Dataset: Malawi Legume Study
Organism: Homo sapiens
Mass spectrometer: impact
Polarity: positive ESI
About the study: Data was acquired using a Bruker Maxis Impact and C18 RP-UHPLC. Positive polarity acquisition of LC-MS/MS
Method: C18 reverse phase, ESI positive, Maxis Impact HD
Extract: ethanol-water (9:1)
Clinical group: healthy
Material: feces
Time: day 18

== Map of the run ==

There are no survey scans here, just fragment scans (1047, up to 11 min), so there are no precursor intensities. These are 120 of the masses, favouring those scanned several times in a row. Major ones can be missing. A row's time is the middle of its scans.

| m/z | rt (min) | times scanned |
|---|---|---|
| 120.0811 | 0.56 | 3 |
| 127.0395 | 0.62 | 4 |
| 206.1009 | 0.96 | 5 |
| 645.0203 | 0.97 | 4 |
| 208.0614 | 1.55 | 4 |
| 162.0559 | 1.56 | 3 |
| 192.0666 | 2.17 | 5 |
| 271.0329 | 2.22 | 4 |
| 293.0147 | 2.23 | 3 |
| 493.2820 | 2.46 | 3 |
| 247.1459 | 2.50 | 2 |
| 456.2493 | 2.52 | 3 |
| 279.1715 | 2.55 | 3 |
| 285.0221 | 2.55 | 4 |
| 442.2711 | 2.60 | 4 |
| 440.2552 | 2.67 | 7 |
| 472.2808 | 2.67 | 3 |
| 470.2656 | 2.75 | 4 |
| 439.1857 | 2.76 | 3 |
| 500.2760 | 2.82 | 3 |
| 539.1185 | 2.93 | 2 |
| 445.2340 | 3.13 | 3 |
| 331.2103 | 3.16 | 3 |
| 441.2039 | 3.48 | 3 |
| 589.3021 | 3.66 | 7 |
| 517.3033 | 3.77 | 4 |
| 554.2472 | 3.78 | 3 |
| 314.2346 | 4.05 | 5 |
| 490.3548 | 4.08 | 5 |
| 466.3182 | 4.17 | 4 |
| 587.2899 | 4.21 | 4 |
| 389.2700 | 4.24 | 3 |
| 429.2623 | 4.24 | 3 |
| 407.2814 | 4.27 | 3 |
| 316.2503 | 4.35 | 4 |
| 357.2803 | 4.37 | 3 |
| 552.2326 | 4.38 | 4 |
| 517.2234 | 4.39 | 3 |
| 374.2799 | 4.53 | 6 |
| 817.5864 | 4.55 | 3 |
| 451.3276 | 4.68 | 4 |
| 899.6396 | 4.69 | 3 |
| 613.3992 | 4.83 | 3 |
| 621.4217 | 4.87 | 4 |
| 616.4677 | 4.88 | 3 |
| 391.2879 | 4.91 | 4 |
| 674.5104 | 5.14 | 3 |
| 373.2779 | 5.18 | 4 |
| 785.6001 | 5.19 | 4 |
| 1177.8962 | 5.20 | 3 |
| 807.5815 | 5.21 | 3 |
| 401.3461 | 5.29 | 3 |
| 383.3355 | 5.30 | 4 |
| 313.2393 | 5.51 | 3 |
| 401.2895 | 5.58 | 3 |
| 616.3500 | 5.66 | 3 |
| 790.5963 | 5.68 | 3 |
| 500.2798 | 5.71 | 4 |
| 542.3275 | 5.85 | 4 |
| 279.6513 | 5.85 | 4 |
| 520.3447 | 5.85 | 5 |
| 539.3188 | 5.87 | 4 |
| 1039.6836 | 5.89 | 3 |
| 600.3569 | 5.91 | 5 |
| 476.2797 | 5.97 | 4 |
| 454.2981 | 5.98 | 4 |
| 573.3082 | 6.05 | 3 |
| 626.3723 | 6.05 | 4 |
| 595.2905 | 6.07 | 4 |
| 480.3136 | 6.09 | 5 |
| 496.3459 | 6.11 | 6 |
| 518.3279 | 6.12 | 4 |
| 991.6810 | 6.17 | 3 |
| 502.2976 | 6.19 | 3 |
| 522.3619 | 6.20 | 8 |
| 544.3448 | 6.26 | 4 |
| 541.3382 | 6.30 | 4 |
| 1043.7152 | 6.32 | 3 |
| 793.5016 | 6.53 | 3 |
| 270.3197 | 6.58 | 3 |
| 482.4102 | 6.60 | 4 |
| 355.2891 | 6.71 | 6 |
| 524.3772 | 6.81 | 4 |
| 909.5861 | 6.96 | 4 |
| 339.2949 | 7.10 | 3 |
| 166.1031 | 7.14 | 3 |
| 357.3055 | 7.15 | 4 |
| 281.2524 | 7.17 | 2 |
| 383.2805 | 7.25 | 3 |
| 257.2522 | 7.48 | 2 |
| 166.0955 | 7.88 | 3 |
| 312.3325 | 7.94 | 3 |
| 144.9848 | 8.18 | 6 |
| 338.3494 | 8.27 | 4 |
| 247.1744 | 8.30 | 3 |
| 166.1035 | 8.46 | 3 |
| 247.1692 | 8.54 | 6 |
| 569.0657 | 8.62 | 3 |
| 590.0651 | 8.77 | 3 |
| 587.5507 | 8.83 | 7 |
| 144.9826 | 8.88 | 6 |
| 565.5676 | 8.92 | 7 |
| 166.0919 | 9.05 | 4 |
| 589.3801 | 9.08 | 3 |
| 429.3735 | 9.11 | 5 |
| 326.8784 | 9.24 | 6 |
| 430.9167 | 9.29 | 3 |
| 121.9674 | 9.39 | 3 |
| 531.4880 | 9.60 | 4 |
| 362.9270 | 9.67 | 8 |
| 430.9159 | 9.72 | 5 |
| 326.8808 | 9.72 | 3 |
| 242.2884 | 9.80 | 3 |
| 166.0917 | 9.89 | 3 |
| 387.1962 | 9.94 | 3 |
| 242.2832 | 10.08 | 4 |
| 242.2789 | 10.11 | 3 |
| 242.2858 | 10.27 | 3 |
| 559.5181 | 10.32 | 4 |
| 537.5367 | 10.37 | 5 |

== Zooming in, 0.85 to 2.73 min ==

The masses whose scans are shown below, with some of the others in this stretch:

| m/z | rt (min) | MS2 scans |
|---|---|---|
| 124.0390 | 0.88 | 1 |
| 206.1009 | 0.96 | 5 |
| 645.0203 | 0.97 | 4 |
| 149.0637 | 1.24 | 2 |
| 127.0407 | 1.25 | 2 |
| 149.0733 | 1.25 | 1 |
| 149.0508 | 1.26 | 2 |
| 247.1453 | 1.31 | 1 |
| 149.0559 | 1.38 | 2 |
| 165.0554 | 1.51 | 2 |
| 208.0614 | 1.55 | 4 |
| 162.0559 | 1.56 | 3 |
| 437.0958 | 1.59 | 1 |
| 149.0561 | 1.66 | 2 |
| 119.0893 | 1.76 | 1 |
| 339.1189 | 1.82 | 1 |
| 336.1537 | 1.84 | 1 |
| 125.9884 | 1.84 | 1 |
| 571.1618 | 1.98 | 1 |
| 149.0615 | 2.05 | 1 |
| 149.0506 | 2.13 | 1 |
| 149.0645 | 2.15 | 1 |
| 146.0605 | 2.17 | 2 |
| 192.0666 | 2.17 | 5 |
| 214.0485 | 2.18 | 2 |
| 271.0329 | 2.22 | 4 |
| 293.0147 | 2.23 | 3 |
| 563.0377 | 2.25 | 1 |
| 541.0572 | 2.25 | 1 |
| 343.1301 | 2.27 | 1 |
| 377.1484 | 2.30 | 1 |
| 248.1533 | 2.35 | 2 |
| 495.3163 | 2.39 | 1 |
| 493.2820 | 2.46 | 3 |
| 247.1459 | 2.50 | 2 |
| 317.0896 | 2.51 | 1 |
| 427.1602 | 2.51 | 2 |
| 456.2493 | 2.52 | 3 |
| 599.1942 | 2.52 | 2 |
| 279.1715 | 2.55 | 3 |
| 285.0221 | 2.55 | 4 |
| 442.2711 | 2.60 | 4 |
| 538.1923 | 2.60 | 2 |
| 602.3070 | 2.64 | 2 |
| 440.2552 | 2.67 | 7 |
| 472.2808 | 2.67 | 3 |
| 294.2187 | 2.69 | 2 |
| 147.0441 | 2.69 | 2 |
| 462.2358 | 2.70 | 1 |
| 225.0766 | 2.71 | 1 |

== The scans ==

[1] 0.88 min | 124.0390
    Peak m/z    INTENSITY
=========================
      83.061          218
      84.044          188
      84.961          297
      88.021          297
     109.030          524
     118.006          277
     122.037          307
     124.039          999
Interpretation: Likely formula C6H5NO2 ([M+H]+, ion C6H6NO2+).

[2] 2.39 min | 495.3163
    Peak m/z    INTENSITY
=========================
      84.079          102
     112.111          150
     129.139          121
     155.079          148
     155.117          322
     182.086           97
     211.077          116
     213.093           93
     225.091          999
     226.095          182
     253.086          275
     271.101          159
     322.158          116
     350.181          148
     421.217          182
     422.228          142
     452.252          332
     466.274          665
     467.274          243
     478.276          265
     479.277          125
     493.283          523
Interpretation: Small ions: 129.139 C7H17N2+, 112.111 C7H14N+. Formula: undetermined. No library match.

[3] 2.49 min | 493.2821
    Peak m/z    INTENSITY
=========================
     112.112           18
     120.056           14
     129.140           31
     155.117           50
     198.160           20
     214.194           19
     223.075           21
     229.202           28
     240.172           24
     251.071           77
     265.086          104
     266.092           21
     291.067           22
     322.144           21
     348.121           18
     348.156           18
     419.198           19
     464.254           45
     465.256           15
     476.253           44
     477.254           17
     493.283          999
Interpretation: Ion formula probably C28H37N4O4+.
Assigned peaks: 112.112 C7H14N+ | 120.056 C6H6N3+ | 129.140 C7H17N2+ | 155.117 C8H15N2O+ | 198.160 C10H20N3O+ | 223.075 C15H11O2+ | 229.202 C11H25N4O+ | 251.071 C16H11O3+ | 265.086 C17H13O3+ | 291.067 C18H11O4+ | 322.144 C20H20NO3+ | 348.121 C21H18NO4+ | 419.198 C25H27N2O4+ loss of C3H10N2 | 464.254 C27H34N3O4+ loss of CH3N | 476.253 C28H34N3O4+ loss of NH3 | 493.283 C28H37N4O4+ precursor
Ranked candidates for C28H36N4O4 [M+H]+: O=C1C2c3cc(ccc3OC2c2ccc(O)cc2)C2CC(O)=NCCCN1CCCCNCCCN2 0.35 | O=C1CC2NCCCNCCCCN(CCCN1)C(=O)C=Cc1ccc(O)c(c1)Oc1ccc2cc1 0.06 | O=C1CC2NCCCNCCCCN(CCCN1)C(=O)C1c3c(cccc32)OC1c1ccc(O)cc1 0.05 | other 0.54

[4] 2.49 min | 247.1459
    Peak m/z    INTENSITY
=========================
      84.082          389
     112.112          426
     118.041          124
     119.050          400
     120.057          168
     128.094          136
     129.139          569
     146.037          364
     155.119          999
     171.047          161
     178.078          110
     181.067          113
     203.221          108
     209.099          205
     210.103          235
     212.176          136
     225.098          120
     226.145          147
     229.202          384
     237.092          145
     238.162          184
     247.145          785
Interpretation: Ion formula probably C14H19N2O2+. This scan alone may not settle the call.

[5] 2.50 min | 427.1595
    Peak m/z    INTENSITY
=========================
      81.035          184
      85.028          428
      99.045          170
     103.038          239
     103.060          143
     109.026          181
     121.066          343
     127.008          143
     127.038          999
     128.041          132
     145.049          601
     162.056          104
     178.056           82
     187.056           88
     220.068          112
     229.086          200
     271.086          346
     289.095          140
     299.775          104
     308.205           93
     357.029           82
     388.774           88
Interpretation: Ion formula probably C20H27O10+.
Assigned peaks: 81.035 C5H5O+ | 85.028 C4H5O2+ | 99.045 C5H7O2+ | 103.038 C4H7O3+ | 127.038 C6H7O3+ | 145.049 C6H9O4+ | 229.086 C14H13O3+
Ranked candidates for C20H26O10 [M+H]+: CC(=O)OCC1OC(OCCc2ccc(O)cc2)C(OC(C)=O)C(O)C1OC(C)=O 0.15 | other 0.85

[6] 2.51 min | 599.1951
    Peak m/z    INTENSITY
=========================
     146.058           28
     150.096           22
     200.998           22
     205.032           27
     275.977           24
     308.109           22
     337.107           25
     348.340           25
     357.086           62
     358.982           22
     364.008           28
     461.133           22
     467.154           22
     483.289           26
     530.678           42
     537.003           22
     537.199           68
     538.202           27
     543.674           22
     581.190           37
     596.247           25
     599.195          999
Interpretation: Losses from the precursor: C5H8O4 to 467.154. Formula: undetermined. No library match.

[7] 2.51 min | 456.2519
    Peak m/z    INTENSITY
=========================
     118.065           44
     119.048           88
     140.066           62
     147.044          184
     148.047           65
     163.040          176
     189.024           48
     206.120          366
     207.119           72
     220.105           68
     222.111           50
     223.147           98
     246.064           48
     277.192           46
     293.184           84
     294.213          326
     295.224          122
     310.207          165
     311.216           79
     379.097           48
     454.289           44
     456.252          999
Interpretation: Likely formula C25H33N3O5 ([M+H]+, ion C25H34N3O5+).

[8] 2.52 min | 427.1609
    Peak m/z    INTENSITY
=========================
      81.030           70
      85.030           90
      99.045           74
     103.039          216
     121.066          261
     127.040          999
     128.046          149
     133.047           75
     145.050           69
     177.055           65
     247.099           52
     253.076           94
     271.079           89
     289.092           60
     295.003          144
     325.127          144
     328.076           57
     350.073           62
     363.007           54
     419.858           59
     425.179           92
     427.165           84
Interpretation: Likely formula C20H26O10 ([M+H]+, ion C20H27O10+).
Assigned peaks: 85.030 C4H5O2+ | 99.045 C5H7O2+ | 103.039 C4H7O3+ | 121.066 C8H9O+ | 127.040 C6H7O3+ | 145.050 C6H9O4+ | 177.055 C10H9O3+ | 289.092 C12H17O8+ | 325.127 C16H21O7+ | 427.165 C20H27O10+ precursor

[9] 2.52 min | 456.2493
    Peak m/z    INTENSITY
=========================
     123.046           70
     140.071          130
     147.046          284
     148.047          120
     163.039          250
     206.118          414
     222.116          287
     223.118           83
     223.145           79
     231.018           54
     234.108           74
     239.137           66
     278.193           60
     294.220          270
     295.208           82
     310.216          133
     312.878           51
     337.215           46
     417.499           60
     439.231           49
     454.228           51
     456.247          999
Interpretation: Likely formula C25H33N3O5 ([M+H]+, ion C25H34N3O5+).
Assigned peaks: 140.071 C7H10NO2+ | 163.039 C9H7O3+ | 206.118 C12H16NO2+ | 223.145 C12H19N2O2+ | 234.108 C8H16N3O5+ | 295.208 C21H27O+ | 310.216 C21H28NO+ | 337.215 C23H29O2+ | 456.247 C25H34N3O5+ precursor

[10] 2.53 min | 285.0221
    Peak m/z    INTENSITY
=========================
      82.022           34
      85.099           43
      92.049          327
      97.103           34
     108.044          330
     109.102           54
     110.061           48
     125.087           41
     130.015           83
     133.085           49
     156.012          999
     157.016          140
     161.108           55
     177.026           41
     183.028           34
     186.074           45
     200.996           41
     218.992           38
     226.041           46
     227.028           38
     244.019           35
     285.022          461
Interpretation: Likely Sulfachloropyridazine, Nc1ccc(S(=O)(=O)Nc2ccc(Cl)nn2)cc1 (C10H9ClN4O2S, [M+H]+).
Assigned peaks: 92.049 C6H6N+ (piece *c1ccc(N)cc1) | 108.044 C6H6NO+ | 110.061 C6H8NO+ | 156.012 C6H6NO2S+ (piece *S(=O)(=O)c1ccc(N)cc1) | 285.022 C10H10ClN4O2S+ precursor
Ranked candidates for C10H9ClN4O2S [M+H]+: Sulfachloropyridazine, Nc1ccc(S(=O)(=O)Nc2ccc(Cl)nn2)cc1 0.87 | Sulfaclozine, Nc1ccc(S(=O)(=O)Nc2cncc(Cl)n2)cc1 0.04 | other 0.09

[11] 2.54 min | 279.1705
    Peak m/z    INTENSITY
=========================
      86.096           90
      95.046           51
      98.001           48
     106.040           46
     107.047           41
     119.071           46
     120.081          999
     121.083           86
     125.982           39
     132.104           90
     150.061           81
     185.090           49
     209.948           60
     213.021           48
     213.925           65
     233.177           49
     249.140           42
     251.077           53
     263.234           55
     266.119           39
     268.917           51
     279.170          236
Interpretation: Likely formula C15H22N2O3 ([M+H]+, ion C15H23N2O3+). This scan alone may not settle the call.
Assigned peaks: 86.096 C5H12N+ | 119.071 C5H11O3+ | 120.081 C8H10N+ | 279.170 C15H23N2O3+ precursor

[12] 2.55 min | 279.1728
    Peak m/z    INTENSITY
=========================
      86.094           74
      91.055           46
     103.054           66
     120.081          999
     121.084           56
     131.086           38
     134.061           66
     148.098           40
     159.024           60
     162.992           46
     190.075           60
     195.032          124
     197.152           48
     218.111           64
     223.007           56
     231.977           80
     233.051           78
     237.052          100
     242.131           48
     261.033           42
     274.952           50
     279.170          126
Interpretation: Likely formula C15H22N2O3 ([M+H]+, ion C15H23N2O3+). This scan alone may not settle the call.
Assigned peaks: 91.055 C7H7+ | 103.054 C8H7+ | 120.081 C8H10N+ | 134.061 C8H8NO+ | 148.098 C6H14NO3+ | 279.170 C15H23N2O3+ precursor

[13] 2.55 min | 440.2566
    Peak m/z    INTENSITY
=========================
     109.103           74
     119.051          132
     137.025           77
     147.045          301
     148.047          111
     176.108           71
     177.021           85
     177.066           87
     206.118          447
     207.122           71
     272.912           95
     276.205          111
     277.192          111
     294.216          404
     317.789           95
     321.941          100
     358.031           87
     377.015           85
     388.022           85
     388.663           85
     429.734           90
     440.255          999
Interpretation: Ion formula probably C25H34N3O4+.

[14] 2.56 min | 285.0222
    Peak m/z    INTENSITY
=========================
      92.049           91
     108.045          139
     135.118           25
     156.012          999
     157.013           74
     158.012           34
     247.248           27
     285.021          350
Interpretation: Likely Sulfachloropyridazine, Nc1ccc(S(=O)(=O)Nc2ccc(Cl)nn2)cc1 (C10H9ClN4O2S, [M+H]+).
Assigned peaks: 92.049 C6H6N+ (piece *c1ccc(N)cc1) | 108.045 C6H6NO+ | 156.012 C6H6NO2S+ (piece *S(=O)(=O)c1ccc(N)cc1) | 285.021 C10H10ClN4O2S+ precursor
Ranked candidates for C10H9ClN4O2S [M+H]+: Sulfachloropyridazine, Nc1ccc(S(=O)(=O)Nc2ccc(Cl)nn2)cc1 0.77 | Sulfaclozine, Nc1ccc(S(=O)(=O)Nc2cncc(Cl)n2)cc1 0.11 | other 0.12

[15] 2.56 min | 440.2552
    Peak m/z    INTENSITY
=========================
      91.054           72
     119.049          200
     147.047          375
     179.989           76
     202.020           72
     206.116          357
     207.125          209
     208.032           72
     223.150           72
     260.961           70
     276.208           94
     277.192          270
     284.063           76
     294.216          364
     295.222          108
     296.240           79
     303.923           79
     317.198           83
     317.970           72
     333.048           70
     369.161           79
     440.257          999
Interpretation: Likely formula C25H33N3O4 ([M+H]+, ion C25H34N3O4+).

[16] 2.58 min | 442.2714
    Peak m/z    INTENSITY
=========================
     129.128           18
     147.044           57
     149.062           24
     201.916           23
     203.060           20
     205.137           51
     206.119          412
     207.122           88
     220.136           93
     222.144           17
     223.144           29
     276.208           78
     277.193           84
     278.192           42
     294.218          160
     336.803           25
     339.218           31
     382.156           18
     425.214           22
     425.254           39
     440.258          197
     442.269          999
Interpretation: Likely formula C25H35N3O4 ([M+H]+, ion C25H36N3O4+). Likely class: Phenols.
Assigned peaks: 129.128 C8H17O+ | 147.044 C9H7O2+ | 206.119 C12H16NO2+ | 222.144 C8H20N3O4+ | 223.144 C12H19N2O2+ | 276.208 C16H26N3O+ | 277.193 C16H25N2O2+ | 278.192 C20H24N+ | 294.218 C16H28N3O2+ | 442.269 C25H36N3O4+ precursor
Ranked candidates for C25H35N3O4 [M+H]+: NCCCCN(CCCNC(=O)CCc1ccc(O)cc1)C(=O)CCc1ccc(O)cc1 (in silico) 0.11 | O=C(CCc1ccc(O)cc1)NCCCCNCCCNC(=O)CCc1ccc(O)cc1 (in silico) 0.05 | other 0.84

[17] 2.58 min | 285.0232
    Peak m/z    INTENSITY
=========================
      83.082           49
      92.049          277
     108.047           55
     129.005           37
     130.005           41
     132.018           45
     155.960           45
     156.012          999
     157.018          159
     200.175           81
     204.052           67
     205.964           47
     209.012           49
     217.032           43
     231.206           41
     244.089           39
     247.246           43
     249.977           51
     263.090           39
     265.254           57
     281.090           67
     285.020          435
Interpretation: Likely Sulfaclozine, Nc1ccc(S(=O)(=O)Nc2cncc(Cl)n2)cc1 or a close isomer (C10H9ClN4O2S, [M+H]+). This scan alone may not settle the call.
Assigned peaks: 92.049 C6H6N+ | 156.012 C6H6NO2S+ | 285.020 C10H10ClN4O2S+ precursor

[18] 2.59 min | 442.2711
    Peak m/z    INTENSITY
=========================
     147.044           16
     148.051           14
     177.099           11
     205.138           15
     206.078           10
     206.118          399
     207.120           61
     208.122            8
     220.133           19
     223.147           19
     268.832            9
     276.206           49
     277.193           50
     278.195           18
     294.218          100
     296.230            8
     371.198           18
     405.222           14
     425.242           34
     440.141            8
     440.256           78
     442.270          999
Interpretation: Likely formula C25H35N3O4 ([M+H]+, ion C25H36N3O4+). Likely class: Phenols.
Assigned peaks: 147.044 C9H7O2+ | 206.118 C12H16NO2+ | 220.133 C13H18NO2+ | 223.147 C17H19+ | 276.206 C16H26N3O+ | 277.193 C16H25N2O2+ | 294.218 C16H28N3O2+ | 371.198 C21H27N2O4+ loss of C4H9N | 425.242 C25H33N2O4+ loss of NH3 | 442.270 C25H36N3O4+ precursor
Ranked candidates for C25H35N3O4 [M+H]+: NCCCCN(CCCNC(=O)CCc1ccc(O)cc1)C(=O)CCc1ccc(O)cc1 (in silico) 0.11 | O=C(CCc1ccc(O)cc1)NCCCCNCCCNC(=O)CCc1ccc(O)cc1 (in silico) 0.05 | other 0.84

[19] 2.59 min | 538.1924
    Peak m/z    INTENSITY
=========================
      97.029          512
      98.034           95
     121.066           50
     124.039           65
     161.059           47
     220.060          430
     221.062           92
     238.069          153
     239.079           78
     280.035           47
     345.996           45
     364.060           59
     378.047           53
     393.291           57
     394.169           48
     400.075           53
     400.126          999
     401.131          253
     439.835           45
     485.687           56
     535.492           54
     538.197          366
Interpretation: Ion formula probably C25H32NO12+.
Assigned peaks: 97.029 C5H5O2+ | 121.066 C8H9O+ | 124.039 C6H6NO2+ | 161.059 C10H9O2+ | 220.060 C11H10NO4+ | 378.047 C16H12NO10+ | 400.126 C17H22NO10+ | 538.197 C25H32NO12+ precursor
Ranked candidates for C25H31NO12 [M+H]+: O=C(OCC1(O)COC(OC2C(Oc3ccc(CCO)cc3)OC(CO)C(O)C2O)C1O)c1cccnc1 0.15 | O=C(OCC1(O)COC(OC2C(Oc3ccc(CCO)cc3)OC(CO)C(O)C2O)C1O)c1ccccn1 0.07 | other 0.78

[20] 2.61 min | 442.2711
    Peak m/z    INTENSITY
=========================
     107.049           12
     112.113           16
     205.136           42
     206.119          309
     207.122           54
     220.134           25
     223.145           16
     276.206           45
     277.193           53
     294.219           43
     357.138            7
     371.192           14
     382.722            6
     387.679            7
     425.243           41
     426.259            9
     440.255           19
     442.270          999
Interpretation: Likely formula C25H35N3O4 ([M+H]+, ion C25H36N3O4+). Likely class: Phenols.
Assigned peaks: 107.049 C7H7O+ | 112.113 C7H14N+ | 206.119 C12H16NO2+ | 220.134 C13H18NO2+ | 223.145 C12H19N2O2+ | 276.206 C16H26N3O+ | 277.193 C16H25N2O2+ | 294.219 C16H28N3O2+ | 425.243 C25H33N2O4+ loss of NH3 | 442.270 C25H36N3O4+ precursor
Ranked candidates for C25H35N3O4 [M+H]+: NCCCCN(CCCNC(=O)CCc1ccc(O)cc1)C(=O)CCc1ccc(O)cc1 (in silico) 0.11 | O=C(CCc1ccc(O)cc1)NCCCCNCCCNC(=O)CCc1ccc(O)cc1 (in silico) 0.05 | other 0.84

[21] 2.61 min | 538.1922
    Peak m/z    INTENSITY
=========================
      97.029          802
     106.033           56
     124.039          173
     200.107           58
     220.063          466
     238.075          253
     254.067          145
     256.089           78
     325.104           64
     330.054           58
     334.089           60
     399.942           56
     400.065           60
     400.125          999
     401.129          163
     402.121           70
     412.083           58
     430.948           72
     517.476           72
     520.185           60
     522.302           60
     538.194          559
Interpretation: Ion formula probably C25H32NO12+.
Assigned peaks: 97.029 C5H5O2+ | 124.039 C6H6NO2+ | 200.107 C13H14NO+ | 254.067 C11H12NO6+ | 400.125 C17H22NO10+ | 402.121 C20H20NO8+ | 520.185 C25H30NO11+ loss of H2O | 538.194 C25H32NO12+ precursor
Ranked candidates for C25H31NO12 [M+H]+: O=C(OCC1(O)COC(OC2C(Oc3ccc(CCO)cc3)OC(CO)C(O)C2O)C1O)c1cccnc1 0.23 | O=C(OCC1(O)COC(OC2C(Oc3ccc(CCO)cc3)OC(CO)C(O)C2O)C1O)c1ccccn1 0.16 | other 0.61

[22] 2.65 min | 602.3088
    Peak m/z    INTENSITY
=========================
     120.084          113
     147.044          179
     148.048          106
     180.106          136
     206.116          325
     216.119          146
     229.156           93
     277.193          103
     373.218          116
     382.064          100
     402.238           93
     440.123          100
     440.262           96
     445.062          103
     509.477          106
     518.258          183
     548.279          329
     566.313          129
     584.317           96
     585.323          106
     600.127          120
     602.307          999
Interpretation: Losses from the precursor: 3 H2O to 548.279. Formula: undetermined. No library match.

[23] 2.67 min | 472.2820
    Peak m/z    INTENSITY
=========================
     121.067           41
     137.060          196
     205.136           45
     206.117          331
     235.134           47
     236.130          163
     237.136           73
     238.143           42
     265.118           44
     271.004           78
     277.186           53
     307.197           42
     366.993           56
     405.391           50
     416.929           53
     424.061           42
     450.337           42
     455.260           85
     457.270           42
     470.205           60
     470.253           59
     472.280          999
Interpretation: Ion formula probably C26H38N3O5+. This scan alone may not settle the call.
Assigned peaks: 137.060 C8H9O2+ | 206.117 C12H16NO2+ | 235.134 C14H19O3+ | 236.130 C13H18NO3+ | 238.143 C13H20NO3+ | 265.118 C13H17N2O4+ | 472.280 C26H38N3O5+ precursor

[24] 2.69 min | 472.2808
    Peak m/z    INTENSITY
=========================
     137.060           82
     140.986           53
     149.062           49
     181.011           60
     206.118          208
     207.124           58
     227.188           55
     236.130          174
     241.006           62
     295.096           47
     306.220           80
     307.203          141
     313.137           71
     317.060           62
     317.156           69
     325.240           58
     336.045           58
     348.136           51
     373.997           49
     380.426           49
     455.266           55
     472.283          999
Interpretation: Ion formula probably C26H38N3O5+. This scan alone may not settle the call.

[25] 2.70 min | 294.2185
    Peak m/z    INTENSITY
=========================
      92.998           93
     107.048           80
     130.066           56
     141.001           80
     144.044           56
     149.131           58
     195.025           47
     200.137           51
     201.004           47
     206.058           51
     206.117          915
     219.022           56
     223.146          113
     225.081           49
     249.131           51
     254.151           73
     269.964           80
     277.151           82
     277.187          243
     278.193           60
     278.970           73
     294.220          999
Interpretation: Ion formula probably C16H28N3O2+.
Assigned peaks: 130.066 C9H8N+ | 144.044 C9H6NO+ | 206.117 C12H16NO2+ loss of C4H12N2 | 294.220 C16H28N3O2+ precursor

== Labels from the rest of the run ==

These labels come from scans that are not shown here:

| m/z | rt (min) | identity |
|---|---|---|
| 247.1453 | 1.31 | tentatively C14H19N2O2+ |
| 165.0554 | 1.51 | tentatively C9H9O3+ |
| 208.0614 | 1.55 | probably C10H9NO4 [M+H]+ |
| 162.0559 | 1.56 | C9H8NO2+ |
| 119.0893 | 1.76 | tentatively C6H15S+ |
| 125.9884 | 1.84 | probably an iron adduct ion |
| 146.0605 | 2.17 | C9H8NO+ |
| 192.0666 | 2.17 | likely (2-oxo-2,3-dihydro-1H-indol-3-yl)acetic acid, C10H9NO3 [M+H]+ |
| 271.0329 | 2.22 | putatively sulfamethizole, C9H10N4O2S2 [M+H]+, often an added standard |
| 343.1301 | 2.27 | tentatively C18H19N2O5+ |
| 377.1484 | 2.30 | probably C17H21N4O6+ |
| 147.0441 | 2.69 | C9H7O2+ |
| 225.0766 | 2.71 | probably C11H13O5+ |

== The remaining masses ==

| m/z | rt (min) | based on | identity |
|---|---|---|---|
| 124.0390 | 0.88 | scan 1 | probably C6H5NO2 [M+H]+ |
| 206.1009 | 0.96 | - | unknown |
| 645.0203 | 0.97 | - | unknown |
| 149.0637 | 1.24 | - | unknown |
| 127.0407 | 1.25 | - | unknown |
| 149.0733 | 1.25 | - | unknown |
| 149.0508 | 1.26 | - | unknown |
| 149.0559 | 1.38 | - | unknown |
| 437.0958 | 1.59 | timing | probably [2M+Na]+ of the molecule that gives 208.0614 (C10H9NO4) |
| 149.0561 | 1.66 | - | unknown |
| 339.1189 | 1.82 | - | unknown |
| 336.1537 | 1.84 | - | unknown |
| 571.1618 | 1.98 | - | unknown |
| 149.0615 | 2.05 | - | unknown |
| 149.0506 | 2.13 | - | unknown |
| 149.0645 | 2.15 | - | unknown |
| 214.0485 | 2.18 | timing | probably [M+Na]+ of the molecule that gives 192.0666 (likely (2-oxo-2,3-dihydro-1H-indol-3-yl)acetic acid) |
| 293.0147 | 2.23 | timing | probably [M+Na]+ of the molecule that gives 271.0329 (putatively sulfamethizole), often an added standard |
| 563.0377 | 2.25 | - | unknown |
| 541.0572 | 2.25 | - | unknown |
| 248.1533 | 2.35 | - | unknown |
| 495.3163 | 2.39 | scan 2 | unknown |
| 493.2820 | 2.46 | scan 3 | tentatively C28H37N4O4+ |
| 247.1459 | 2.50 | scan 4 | tentatively C14H19N2O2+ |
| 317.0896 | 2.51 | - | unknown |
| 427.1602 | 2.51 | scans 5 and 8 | probably C20H26O10 [M+H]+ |
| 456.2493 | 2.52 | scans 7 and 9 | probably C25H33N3O5 [M+H]+ |
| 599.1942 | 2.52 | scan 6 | unknown |
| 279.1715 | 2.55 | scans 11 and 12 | probably C15H22N2O3 [M+H]+ |
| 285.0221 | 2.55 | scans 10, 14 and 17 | likely Sulfachloropyridazine, C10H9ClN4O2S [M+H]+, often an added standard |
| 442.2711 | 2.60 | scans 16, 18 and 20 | probably C25H35N3O4 [M+H]+ |
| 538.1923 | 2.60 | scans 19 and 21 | tentatively C25H32NO12+ |
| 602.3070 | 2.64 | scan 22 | unknown |
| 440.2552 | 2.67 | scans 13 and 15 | probably C25H33N3O4 [M+H]+ |
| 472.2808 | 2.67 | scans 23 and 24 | tentatively C26H38N3O5+ |
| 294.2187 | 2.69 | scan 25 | tentatively C16H28N3O2+ |
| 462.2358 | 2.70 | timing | probably [M+Na]+ of the molecule that gives 440.2552 (C25H33N3O4) |

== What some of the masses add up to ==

- At 1.55 min, 2 masses probably come from one molecule, C10H9NO4: 208.0614 [M+H]+ and 437.0958 [2M+Na]+.
- At 2.17 min, 2 masses probably come from one molecule, likely (2-oxo-2,3-dihydro-1H-indol-3-yl)acetic acid (C10H9NO3): 192.0666 [M+H]+ and 214.0485 [M+Na]+.
- At 2.22 min, 2 masses probably come from one molecule, putatively sulfamethizole (C9H10N4O2S2), often an added standard: 271.0329 [M+H]+ and 293.0147 [M+Na]+.
- At 2.67 min, 2 masses probably come from one molecule, C25H33N3O4: 440.2552 [M+H]+ and 462.2358 [M+Na]+.